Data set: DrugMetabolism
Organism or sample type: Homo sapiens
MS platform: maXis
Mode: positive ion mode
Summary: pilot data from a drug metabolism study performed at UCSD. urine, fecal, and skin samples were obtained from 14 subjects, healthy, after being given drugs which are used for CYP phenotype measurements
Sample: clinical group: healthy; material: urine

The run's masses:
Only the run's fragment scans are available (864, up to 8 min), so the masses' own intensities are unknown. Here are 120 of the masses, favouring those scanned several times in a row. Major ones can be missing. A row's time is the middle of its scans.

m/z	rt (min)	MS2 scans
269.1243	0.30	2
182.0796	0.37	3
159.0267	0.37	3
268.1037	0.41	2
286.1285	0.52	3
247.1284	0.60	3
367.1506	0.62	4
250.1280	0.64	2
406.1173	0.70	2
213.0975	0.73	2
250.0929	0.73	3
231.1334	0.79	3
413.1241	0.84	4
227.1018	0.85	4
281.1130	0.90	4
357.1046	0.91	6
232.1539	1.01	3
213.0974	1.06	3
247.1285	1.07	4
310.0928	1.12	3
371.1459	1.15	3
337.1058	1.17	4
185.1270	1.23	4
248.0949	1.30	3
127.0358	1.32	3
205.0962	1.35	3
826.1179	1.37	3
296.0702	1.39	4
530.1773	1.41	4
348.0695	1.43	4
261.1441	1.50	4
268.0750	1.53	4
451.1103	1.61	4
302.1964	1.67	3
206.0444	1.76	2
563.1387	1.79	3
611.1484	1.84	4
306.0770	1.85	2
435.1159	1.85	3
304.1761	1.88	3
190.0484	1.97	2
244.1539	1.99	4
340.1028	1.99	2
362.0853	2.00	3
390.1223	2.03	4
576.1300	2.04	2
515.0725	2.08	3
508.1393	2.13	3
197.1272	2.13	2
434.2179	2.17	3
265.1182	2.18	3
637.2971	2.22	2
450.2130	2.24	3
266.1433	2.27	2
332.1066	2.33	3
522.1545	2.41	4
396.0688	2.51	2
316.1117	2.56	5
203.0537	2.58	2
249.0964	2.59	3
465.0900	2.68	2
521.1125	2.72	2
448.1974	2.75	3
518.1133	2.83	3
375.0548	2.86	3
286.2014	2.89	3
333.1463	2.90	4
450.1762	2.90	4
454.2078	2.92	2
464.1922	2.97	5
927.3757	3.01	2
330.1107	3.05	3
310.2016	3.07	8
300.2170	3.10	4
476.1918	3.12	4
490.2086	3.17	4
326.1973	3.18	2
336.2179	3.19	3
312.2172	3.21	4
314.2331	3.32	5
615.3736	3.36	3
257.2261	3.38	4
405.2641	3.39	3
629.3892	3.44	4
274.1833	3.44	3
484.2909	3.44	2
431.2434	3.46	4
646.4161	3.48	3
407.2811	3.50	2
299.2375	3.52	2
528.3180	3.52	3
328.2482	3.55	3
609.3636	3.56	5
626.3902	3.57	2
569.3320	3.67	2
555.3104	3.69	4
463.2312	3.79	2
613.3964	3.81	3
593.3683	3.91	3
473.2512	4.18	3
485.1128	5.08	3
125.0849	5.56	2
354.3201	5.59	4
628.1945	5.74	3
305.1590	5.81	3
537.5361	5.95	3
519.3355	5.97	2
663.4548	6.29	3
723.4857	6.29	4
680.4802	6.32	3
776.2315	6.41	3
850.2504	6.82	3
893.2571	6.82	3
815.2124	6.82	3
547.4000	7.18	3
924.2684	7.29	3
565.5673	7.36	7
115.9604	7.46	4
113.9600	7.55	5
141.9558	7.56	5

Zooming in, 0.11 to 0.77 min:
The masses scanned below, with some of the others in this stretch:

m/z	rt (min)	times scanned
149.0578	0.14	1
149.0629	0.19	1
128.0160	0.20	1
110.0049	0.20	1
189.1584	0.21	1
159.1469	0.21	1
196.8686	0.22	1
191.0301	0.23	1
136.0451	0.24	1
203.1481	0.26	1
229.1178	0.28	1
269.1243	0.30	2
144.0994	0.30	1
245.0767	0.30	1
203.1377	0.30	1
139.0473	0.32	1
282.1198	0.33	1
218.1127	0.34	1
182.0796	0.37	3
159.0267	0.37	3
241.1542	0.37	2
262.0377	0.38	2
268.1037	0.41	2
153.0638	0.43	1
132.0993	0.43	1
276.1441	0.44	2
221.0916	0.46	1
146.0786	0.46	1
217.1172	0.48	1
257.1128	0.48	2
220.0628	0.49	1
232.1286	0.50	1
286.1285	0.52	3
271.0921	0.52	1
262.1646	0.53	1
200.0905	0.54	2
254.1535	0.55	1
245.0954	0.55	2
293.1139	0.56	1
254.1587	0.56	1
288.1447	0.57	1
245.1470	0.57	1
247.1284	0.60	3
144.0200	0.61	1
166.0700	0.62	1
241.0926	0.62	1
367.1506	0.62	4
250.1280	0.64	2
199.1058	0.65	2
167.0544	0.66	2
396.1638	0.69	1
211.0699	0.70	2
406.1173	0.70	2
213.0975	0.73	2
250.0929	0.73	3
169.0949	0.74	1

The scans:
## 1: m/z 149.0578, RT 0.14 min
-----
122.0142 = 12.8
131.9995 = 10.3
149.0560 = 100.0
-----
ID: Ion formula probably C7H10NaO2+. This scan alone may not settle the call.

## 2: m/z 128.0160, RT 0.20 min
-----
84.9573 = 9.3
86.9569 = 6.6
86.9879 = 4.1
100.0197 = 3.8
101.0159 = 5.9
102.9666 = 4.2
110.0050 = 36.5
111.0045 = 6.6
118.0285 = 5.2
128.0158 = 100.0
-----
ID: Composition C5H6NOS+; not identified further. This scan alone may not settle the call.

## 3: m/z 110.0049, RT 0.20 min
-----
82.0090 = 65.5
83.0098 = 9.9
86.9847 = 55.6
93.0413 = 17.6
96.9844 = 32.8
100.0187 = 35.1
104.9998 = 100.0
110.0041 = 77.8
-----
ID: Ion formula probably C5H4NS+. This ion alone may not settle the call.

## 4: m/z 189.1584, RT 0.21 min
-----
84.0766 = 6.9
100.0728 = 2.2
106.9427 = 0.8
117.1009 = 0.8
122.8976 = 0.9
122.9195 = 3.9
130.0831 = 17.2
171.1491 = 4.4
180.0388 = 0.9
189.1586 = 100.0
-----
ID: Composition C9H21N2O2+; not identified further.

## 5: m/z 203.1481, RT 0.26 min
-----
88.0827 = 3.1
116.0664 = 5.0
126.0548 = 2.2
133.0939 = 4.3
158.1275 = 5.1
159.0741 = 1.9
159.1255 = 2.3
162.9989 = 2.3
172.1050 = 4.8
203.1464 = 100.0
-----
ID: Losses from the precursor: CH5N to 172.1050. Low-mass fragments fit 158.1275 C7H16N3O+.

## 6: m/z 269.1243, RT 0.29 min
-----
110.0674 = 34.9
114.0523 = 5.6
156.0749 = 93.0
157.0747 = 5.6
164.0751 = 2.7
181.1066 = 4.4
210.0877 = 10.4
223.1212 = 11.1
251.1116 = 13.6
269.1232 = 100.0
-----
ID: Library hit: N-Acetyl-L-carnosine; C11H16N4O4; [M+H]+; CC(=O)NCCC(=O)NC(Cc1cnc[nH]1)C(=O)O.
Assigned peaks:
- 269.1232 C11H17N4O4+ precursor
- 251.1116 C11H15N4O3+ (loss of H2O)
- 181.1066 C8H13N4O+ (loss of C3H4O3)
- 156.0749 C6H10N3O2+

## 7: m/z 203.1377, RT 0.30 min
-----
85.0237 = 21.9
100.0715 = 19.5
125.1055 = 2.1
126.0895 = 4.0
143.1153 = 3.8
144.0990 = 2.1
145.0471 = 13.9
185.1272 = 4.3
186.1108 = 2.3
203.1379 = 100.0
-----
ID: Likely formula C9H18N2O3 ([M+H]+, ion C9H19N2O3+).

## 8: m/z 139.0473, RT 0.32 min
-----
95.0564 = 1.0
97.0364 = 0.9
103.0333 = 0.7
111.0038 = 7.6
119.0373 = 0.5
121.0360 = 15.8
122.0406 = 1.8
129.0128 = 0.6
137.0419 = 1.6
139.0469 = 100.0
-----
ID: Composition C4H8N2NaO2+; not identified further. This scan alone may not settle the call.
Candidates for C4H8N2O2 [M+Na]+, with the chance of each:
- 8% CC(=O)NNC(C)=O
- 3% 2-hydroxyiminobutanamide, CCC(=NO)C(N)=O
- 89% not listed
Assigned peaks:
- 121.0360 C4H6N2NaO+ (loss of H2O)
- 97.0364 C2H6N2NaO+ (loss of C2H2O)
- 95.0564 C3H8N2Na+ (loss of CO2)

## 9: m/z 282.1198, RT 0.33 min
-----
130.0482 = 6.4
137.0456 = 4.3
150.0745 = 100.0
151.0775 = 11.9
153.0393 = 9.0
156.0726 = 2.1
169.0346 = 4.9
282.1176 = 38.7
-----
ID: Composition C11H16N5O4+; not identified further.
Assigned peaks:
- 282.1176 C11H16N5O4+ precursor
- 169.0346 C5H5N4O3+
- 153.0393 C5H5N4O2+
- 150.0745 C5H12NO4+
- 137.0456 C5H5N4O+

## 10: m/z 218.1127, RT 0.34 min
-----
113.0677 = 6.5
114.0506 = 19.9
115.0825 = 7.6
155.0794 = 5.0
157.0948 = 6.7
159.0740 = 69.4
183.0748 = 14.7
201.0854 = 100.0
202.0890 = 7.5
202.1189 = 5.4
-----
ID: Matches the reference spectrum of Acetylcitrulline. Formula C8H15N3O4, ion [M+H]+, structure C(N)(=O)NCCCC(NC(C)=O)C(=O)O.
Assigned peaks:
- 201.0854 C8H13N2O4+ (loss of NH3)
- 183.0748 C8H11N2O3+ (loss of H2O + NH3)

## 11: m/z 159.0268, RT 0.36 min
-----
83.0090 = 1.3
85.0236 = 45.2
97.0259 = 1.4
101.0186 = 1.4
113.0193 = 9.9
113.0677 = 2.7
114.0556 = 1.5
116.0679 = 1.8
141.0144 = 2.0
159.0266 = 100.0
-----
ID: Likely formula C4H8O5 ([M+Na]+, ion C4H8NaO5+).

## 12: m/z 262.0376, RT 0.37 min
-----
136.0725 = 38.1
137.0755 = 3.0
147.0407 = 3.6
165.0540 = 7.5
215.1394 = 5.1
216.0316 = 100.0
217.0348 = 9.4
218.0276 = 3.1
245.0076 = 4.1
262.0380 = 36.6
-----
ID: [M+H]+ of C9H11NO6S, probably tyrosine O-sulfate, NC(Cc1ccc(OS(=O)(=O)O)cc1)C(=O)O.
Candidates for C9H11NO6S [M+H]+, with the chance of each:
- 73% tyrosine O-sulfate, NC(Cc1ccc(OS(=O)(=O)O)cc1)C(=O)O
- 27% not listed
Assigned peaks:
- 262.0380 C9H12NO6S+ precursor
- 216.0316 C8H10NO4S+ (loss of CH2O2)
- 165.0540 C9H9O3+ (loss of H3NO3S)

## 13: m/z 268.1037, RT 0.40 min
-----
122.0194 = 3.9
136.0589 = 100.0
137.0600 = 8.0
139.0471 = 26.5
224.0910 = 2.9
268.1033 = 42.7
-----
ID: Tentatively Adenosine, Nc1ncnc2c1ncn2C1OC(CO)C(O)C1O (C10H13N5O4, [M+H]+).
Candidates for C10H13N5O4 [M+H]+, with the chance of each:
- 50% Adenosine, Nc1ncnc2c1ncn2C1OC(CO)C(O)C1O
- 50% not listed
Assigned peaks:
- 268.1033 C10H14N5O4+ precursor
- 136.0589 C4H10NO4+

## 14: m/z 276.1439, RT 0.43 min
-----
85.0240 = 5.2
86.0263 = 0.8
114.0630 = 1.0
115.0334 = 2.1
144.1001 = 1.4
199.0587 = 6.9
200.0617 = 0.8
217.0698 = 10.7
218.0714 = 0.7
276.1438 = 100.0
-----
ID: A weak lead: CAR 5:1;O2, C12H21NO6, [M+H]+.
Assigned peaks:
- 276.1438 C12H22NO6+ precursor
- 217.0698 C9H13O6+ (loss of C3H9N)
- 199.0587 C9H11O5+
- 144.1001 C7H14NO2+

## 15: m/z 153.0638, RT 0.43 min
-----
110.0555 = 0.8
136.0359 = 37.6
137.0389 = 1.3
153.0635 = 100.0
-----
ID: Ion formula probably C5H10N2NaO2+. This scan alone may not settle the call.
Assigned peaks:
- 153.0635 C5H10N2NaO2+ precursor
- 136.0359 C5H7NNaO2+ (loss of NH3)

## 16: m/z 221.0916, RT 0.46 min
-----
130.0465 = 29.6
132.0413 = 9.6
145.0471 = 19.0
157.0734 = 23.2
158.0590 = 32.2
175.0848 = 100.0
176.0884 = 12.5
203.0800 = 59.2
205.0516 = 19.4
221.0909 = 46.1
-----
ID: Likely formula C11H12N2O3 ([M+H]+, ion C11H13N2O3+).
Candidates for C11H12N2O3 [M+H]+, with the chance of each:
- 14% Oxindolylalanine, NC(CC1C(=O)Nc2ccccc21)C(=O)O
- 86% not listed
Assigned peaks:
- 221.0909 C11H13N2O3+ precursor
- 203.0800 C11H11N2O2+ (loss of H2O)
- 175.0848 C10H11N2O+ (loss of CH2O2)
- 158.0590 C10H8NO+ (loss of CH5NO2)

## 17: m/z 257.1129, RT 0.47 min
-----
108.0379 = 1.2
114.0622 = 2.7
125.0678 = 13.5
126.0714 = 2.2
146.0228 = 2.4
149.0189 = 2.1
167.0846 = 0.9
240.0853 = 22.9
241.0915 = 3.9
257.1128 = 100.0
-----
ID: Ion formula probably C11H17N2O5+.
Candidates for C11H16N2O5 [M+H]+, with the chance of each:
- 42% 1-(beta-Ribofuranosyl)-1,4-dihydronicotinamide, NC(=O)C1=CN(C2OC(CO)C(O)C2O)C=CC1
- 58% not listed
Assigned peaks:
- 257.1128 C11H17N2O5+ precursor
- 240.0853 C11H14NO5+ (loss of NH3)
- 149.0189 C3H5N2O5+

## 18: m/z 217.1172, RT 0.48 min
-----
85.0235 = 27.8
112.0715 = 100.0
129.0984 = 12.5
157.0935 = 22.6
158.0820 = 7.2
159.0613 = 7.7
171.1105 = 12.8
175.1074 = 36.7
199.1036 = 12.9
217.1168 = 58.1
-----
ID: Composition C9H17N2O4+; not identified further. This scan alone may not settle the call. Much of the strong signal is not assigned to this ion.

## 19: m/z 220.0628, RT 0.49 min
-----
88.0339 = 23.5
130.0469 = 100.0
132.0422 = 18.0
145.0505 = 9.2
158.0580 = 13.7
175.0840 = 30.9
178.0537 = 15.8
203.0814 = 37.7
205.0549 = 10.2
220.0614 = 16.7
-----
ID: Composition C8H14NO4S+; not identified further. This scan alone may not settle the call. Much of the strong signal is not assigned to this ion.

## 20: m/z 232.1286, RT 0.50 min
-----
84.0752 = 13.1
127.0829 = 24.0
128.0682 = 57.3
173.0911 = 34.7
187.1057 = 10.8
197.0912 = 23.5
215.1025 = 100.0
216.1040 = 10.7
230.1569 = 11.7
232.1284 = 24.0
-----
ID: Tentatively N-acetylhomocitrulline, CC(=O)NC(CCCCNC(N)=O)C(=O)O (C9H17N3O4, [M+H]+).
Candidates, with the chance of each:
- 55% N-acetylhomocitrulline, CC(=O)NC(CCCCNC(N)=O)C(=O)O as [M+H]+
- 4% N-[4-(2,5-dioxo-1,3-oxazolidin-4-yl)butyl]acetamide, CC(=O)NCCCCC1NC(=O)OC1=O as [M+NH4]+
- 3% (5-acetamido-6-amino-6-oxohexyl)carbamic acid, CC(=O)NC(CCCCNC(=O)O)C(N)=O as [M+H]+
- 38% not listed
Assigned peaks:
- 232.1284 C9H18N3O4+ precursor
- 215.1025 C9H15N2O4+ (loss of NH3)
- 197.0912 C9H13N2O3+ (loss of H2O + NH3)
- 187.1057 C8H15N2O3+ (loss of CH3NO)
- 173.0911 C7H13N2O3+ (loss of C2H5NO)

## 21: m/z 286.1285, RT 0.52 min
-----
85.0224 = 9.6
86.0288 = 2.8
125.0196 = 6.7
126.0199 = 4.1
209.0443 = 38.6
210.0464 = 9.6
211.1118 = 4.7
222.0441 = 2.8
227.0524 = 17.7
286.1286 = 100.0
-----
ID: Composition C13H20NO6+; not identified further. This scan alone may not settle the call.
Assigned peaks:
- 286.1286 C13H20NO6+ precursor
- 227.0524 C10H11O6+ (loss of C3H9N)
- 209.0443 C10H9O5+

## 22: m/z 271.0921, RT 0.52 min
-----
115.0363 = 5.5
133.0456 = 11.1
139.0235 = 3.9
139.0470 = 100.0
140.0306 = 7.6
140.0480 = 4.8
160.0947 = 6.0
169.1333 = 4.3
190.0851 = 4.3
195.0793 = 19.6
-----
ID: Ion formula probably C11H15N2O6+.
Candidates for C11H14N2O6 [M+H]+, with the chance of each:
- 12% 1 Beta-ribofuranosylpyridin-4-one 3-carboxamide, NC(=O)c1cn(C2OC(CO)C(O)C2O)ccc1=O
- 88% not listed

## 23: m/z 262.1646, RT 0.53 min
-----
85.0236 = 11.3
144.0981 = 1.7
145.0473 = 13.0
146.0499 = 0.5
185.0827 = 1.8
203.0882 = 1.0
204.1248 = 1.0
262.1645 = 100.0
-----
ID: Composition C12H24NO5+; not identified further. This scan alone may not settle the call.

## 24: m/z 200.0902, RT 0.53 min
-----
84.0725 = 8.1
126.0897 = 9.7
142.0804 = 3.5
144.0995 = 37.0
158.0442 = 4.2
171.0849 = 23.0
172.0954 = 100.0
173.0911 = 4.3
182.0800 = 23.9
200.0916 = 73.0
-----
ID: Composition C9H14NO4+; not identified further. This scan alone may not settle the call.
Candidates for C9H13NO4 [M+H]+, with the chance of each:
- 15% 1-(2-oxopropanoyl)piperidine-2-carboxylic acid, CC(=O)C(=O)N1CCCCC1C(=O)O
- 85% not listed
Assigned peaks:
- 200.0916 C9H14NO4+ precursor
- 182.0800 C9H12NO3+ (loss of H2O)
- 172.0954 C8H14NO3+ (loss of CO)
- 158.0442 C6H8NO4+ (loss of C3H6)
- 126.0897 C7H12NO+ (loss of C2H2O3)

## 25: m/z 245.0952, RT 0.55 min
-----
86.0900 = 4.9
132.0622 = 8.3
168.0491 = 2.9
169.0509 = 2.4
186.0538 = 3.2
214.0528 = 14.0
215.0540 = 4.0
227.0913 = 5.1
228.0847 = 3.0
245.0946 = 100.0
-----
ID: Ion formula probably C10H17N2O3S+. This scan alone may not settle the call.

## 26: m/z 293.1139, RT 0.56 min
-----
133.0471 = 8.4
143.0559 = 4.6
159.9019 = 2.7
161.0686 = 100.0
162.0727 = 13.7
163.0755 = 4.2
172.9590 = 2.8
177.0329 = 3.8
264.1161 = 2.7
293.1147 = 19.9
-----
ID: Ranked ion formulas (unconfirmed): C14H17N2O5+ 0.30.

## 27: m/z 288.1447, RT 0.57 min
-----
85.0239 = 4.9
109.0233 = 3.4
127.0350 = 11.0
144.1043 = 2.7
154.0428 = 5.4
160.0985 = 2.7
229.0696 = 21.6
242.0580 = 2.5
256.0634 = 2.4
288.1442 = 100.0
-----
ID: Losses from the precursor: C3H9N to 229.0696.

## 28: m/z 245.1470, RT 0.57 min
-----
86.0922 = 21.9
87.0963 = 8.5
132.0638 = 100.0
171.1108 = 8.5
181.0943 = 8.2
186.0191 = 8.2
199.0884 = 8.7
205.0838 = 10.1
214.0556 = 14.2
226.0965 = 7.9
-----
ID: Low-mass fragments fit 132.0638 C5H10NO3+.

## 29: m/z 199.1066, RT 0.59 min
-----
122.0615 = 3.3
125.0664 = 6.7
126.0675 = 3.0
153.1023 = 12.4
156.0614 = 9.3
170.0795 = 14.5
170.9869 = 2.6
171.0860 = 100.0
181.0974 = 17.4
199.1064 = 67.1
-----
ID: Ion formula probably C9H15N2O3+.

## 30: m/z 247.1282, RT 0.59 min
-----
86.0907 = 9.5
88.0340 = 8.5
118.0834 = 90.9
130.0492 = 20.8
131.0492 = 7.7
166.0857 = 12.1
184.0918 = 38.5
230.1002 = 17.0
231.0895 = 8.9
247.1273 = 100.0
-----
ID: Likely formula C10H18N2O5 ([M+H]+, ion C10H19N2O5+).

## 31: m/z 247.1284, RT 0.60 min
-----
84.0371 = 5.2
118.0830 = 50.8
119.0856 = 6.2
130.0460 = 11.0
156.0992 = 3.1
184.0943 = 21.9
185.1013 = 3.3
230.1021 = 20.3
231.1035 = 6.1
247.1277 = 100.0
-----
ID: Composition C10H19N2O5+; not identified further. This scan alone may not settle the call.

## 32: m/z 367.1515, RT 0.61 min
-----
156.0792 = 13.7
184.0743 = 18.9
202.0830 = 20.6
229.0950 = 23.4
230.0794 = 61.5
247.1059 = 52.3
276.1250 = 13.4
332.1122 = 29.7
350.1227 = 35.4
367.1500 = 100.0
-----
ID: Losses from the precursor: NH3 to 350.1227, H2O + NH3 to 332.1122. Ranked ion formulas (unconfirmed): C14H27N2O7S+ 0.30. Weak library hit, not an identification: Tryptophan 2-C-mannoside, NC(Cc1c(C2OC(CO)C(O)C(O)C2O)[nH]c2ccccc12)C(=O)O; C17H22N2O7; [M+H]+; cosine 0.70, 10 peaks.

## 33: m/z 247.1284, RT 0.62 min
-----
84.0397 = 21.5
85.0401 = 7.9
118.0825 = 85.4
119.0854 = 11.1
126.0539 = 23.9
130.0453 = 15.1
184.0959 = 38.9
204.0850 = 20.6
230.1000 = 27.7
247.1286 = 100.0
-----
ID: Ion formula probably C10H19N2O5+. This scan alone may not settle the call.

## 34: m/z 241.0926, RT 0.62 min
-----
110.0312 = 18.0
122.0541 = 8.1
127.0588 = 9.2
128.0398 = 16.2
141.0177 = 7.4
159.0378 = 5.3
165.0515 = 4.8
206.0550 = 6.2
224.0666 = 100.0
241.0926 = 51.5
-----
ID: Ion formula probably C9H13N4O4+.
Assigned peaks:
- 241.0926 C9H13N4O4+ precursor
- 224.0666 C9H10N3O4+ (loss of NH3)
- 206.0550 C9H8N3O3+ (loss of H2O + NH3)
- 141.0177 C6H5O4+

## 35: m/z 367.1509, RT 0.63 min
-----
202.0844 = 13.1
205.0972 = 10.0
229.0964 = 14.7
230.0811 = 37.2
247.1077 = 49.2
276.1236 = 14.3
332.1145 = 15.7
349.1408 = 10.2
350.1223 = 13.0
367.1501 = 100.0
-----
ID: Likely 1-beta-D-Glucopyranosyl-L-tryptophan, NC(Cc1cn(C2OC(CO)C(O)C(O)C2O)c2ccccc12)C(=O)O or a close isomer (C17H22N2O7, [M+H]+).
Assigned peaks:
- 367.1501 C17H23N2O7+ precursor
- 350.1223 C17H20NO7+ (loss of NH3)
- 276.1236 C15H18NO4+ (loss of C2H5NO3)
- 247.1077 C13H15N2O3+
- 230.0811 C13H12NO3+
- 229.0964 C13H13N2O2+
- 205.0972 C11H13N2O2+
- 202.0844 C12H12NO2+

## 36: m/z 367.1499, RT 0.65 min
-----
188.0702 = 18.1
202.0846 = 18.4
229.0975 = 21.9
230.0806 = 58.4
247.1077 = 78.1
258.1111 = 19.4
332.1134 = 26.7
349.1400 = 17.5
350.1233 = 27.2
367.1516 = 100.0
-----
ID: Level 3: C17H22N2O7 | [M+H]+ | Tryptophan 2-C-mannoside or isomer | NC(Cc1c(C2OC(CO)C(O)C(O)C2O)[nH]c2ccccc12)C(=O)O.
Assigned peaks:
- 367.1516 C17H23N2O7+ precursor
- 350.1233 C17H20NO7+ (loss of NH3)
- 349.1400 C17H21N2O6+ (loss of H2O)
- 332.1134 C17H18NO6+ (loss of H2O + NH3)
- 247.1077 C13H15N2O3+
- 230.0806 C13H12NO3+
- 229.0975 C13H13N2O2+

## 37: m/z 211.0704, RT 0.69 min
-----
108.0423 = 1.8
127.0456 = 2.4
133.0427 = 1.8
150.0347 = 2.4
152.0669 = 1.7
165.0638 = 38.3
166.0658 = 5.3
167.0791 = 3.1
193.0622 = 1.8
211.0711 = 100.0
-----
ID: Ion formula probably C9H11N2O4+. This scan alone may not settle the call.

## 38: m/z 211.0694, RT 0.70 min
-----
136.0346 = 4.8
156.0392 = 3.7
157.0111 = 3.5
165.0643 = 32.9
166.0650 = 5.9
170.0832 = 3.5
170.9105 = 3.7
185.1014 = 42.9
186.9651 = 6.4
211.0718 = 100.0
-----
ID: Composition C9H11N2O4+; not identified further. This scan alone may not settle the call.

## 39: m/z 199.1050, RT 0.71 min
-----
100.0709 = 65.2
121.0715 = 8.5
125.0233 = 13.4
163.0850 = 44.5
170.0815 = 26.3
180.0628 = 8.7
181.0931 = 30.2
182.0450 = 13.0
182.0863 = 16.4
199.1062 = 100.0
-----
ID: Losses from the precursor: H2O to 181.0931.

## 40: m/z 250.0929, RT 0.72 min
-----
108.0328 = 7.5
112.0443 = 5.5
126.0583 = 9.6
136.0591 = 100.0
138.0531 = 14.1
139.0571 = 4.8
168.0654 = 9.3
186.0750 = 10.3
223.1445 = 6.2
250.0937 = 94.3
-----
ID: Composition C10H12N5O3+; not identified further. This scan alone may not settle the call.
Assigned peaks:
- 186.0750 C6H10N4O3+•
- 168.0654 C8H10NO3+ (loss of C2H2N4)

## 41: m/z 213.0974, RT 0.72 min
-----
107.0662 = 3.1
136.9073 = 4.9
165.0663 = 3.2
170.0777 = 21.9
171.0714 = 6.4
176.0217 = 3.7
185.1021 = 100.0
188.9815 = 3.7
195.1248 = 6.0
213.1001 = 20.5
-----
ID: Tentatively CN(C=O)c1c(N)n(C)c(=O)n(C)c1=O (C8H12N4O3, [M+H]+). This scan alone may not settle the call.
Candidates for C8H12N4O3 [M+H]+, with the chance of each:
- 67% CN(C=O)c1c(N)n(C)c(=O)n(C)c1=O
- 33% not listed
Assigned peaks:
- 185.1021 C7H13N4O2+ (loss of CO)
- 170.0777 C6H10N4O2+•

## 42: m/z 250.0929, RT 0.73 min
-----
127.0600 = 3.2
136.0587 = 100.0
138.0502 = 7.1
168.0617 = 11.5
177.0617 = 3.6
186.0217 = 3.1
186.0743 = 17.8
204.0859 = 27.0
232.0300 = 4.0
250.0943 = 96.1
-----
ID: Composition C10H12N5O3+; not identified further. This scan alone may not settle the call.
Assigned peaks:
- 250.0943 C10H12N5O3+ precursor
- 204.0859 C9H10N5O+ (loss of CH2O2)
- 186.0743 C6H10N4O3+•

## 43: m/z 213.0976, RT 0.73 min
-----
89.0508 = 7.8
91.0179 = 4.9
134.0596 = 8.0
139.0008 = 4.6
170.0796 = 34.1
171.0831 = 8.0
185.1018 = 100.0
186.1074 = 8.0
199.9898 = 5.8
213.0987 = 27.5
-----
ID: Tentatively CN(C=O)c1c(N)n(C)c(=O)n(C)c1=O (C8H12N4O3, [M+H]+). This scan alone may not settle the call.
Candidates for C8H12N4O3 [M+H]+, with the chance of each:
- 67% CN(C=O)c1c(N)n(C)c(=O)n(C)c1=O
- 33% not listed
Assigned peaks:
- 213.0987 C8H13N4O3+ precursor
- 185.1018 C7H13N4O2+ (loss of CO)

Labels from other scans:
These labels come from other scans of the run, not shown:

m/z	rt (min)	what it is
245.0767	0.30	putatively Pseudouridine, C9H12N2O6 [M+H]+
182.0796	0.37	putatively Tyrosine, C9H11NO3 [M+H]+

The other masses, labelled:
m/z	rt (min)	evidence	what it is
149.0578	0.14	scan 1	tentatively C7H10NaO2+
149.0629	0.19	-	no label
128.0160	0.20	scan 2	probably C5H6NOS+
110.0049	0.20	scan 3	tentatively C5H4NS+
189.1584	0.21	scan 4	probably C9H21N2O2+
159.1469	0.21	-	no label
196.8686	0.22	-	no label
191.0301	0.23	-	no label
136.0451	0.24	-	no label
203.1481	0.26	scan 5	no label
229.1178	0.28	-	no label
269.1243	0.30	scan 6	putatively N-Acetyl-L-carnosine, C11H16N4O4 [M+H]+
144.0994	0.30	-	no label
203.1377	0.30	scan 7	probably C9H18N2O3 [M+H]+
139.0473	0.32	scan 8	probably C4H8N2NaO2+
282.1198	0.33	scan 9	C11H16N5O4+
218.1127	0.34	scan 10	putatively Acetylcitrulline, C8H15N3O4 [M+H]+
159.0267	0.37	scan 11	probably C4H8O5 [M+Na]+
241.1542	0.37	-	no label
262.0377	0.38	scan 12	likely tyrosine O-sulfate, C9H11NO6S [M+H]+
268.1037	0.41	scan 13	tentatively Adenosine, C10H13N5O4 [M+H]+
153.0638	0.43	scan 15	tentatively C5H10N2NaO2+
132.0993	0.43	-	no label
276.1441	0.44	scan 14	tentatively CAR 5:1;O2, C12H21NO6 [M+H]+
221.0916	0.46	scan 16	probably C11H12N2O3 [M+H]+
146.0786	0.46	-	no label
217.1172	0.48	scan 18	probably C9H17N2O4+ (the spectrum may be mixed)
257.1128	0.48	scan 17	tentatively C11H17N2O5+
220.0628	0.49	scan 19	probably C8H14NO4S+ (the spectrum may be mixed)
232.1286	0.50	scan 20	tentatively N-acetylhomocitrulline, C9H17N3O4 [M+H]+
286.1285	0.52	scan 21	probably C13H20NO6+
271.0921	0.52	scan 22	tentatively C11H15N2O6+
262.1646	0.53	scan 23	probably C12H24NO5+
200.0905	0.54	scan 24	probably C9H14NO4+
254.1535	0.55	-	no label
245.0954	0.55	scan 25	tentatively C10H17N2O3S+
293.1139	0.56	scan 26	no label
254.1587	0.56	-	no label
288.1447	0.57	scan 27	no label
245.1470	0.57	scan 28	no label
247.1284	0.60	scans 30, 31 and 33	probably C10H18N2O5 [M+H]+
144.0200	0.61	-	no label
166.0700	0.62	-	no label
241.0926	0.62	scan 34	tentatively C9H13N4O4+
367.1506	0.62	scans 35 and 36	likely 1-beta-D-Glucopyranosyl-L-tryptophan or an isomer, C17H22N2O7 [M+H]+
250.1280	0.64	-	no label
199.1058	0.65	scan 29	tentatively C9H15N2O3+
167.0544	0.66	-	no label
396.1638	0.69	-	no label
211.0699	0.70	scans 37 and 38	tentatively C9H11N2O4+
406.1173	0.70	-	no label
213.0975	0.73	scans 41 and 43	tentatively CN(C=O)c1c(N)n(C)c(=O)n(C)c1=O, C8H12N4O3 [M+H]+
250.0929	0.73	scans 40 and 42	probably C10H12N5O3+
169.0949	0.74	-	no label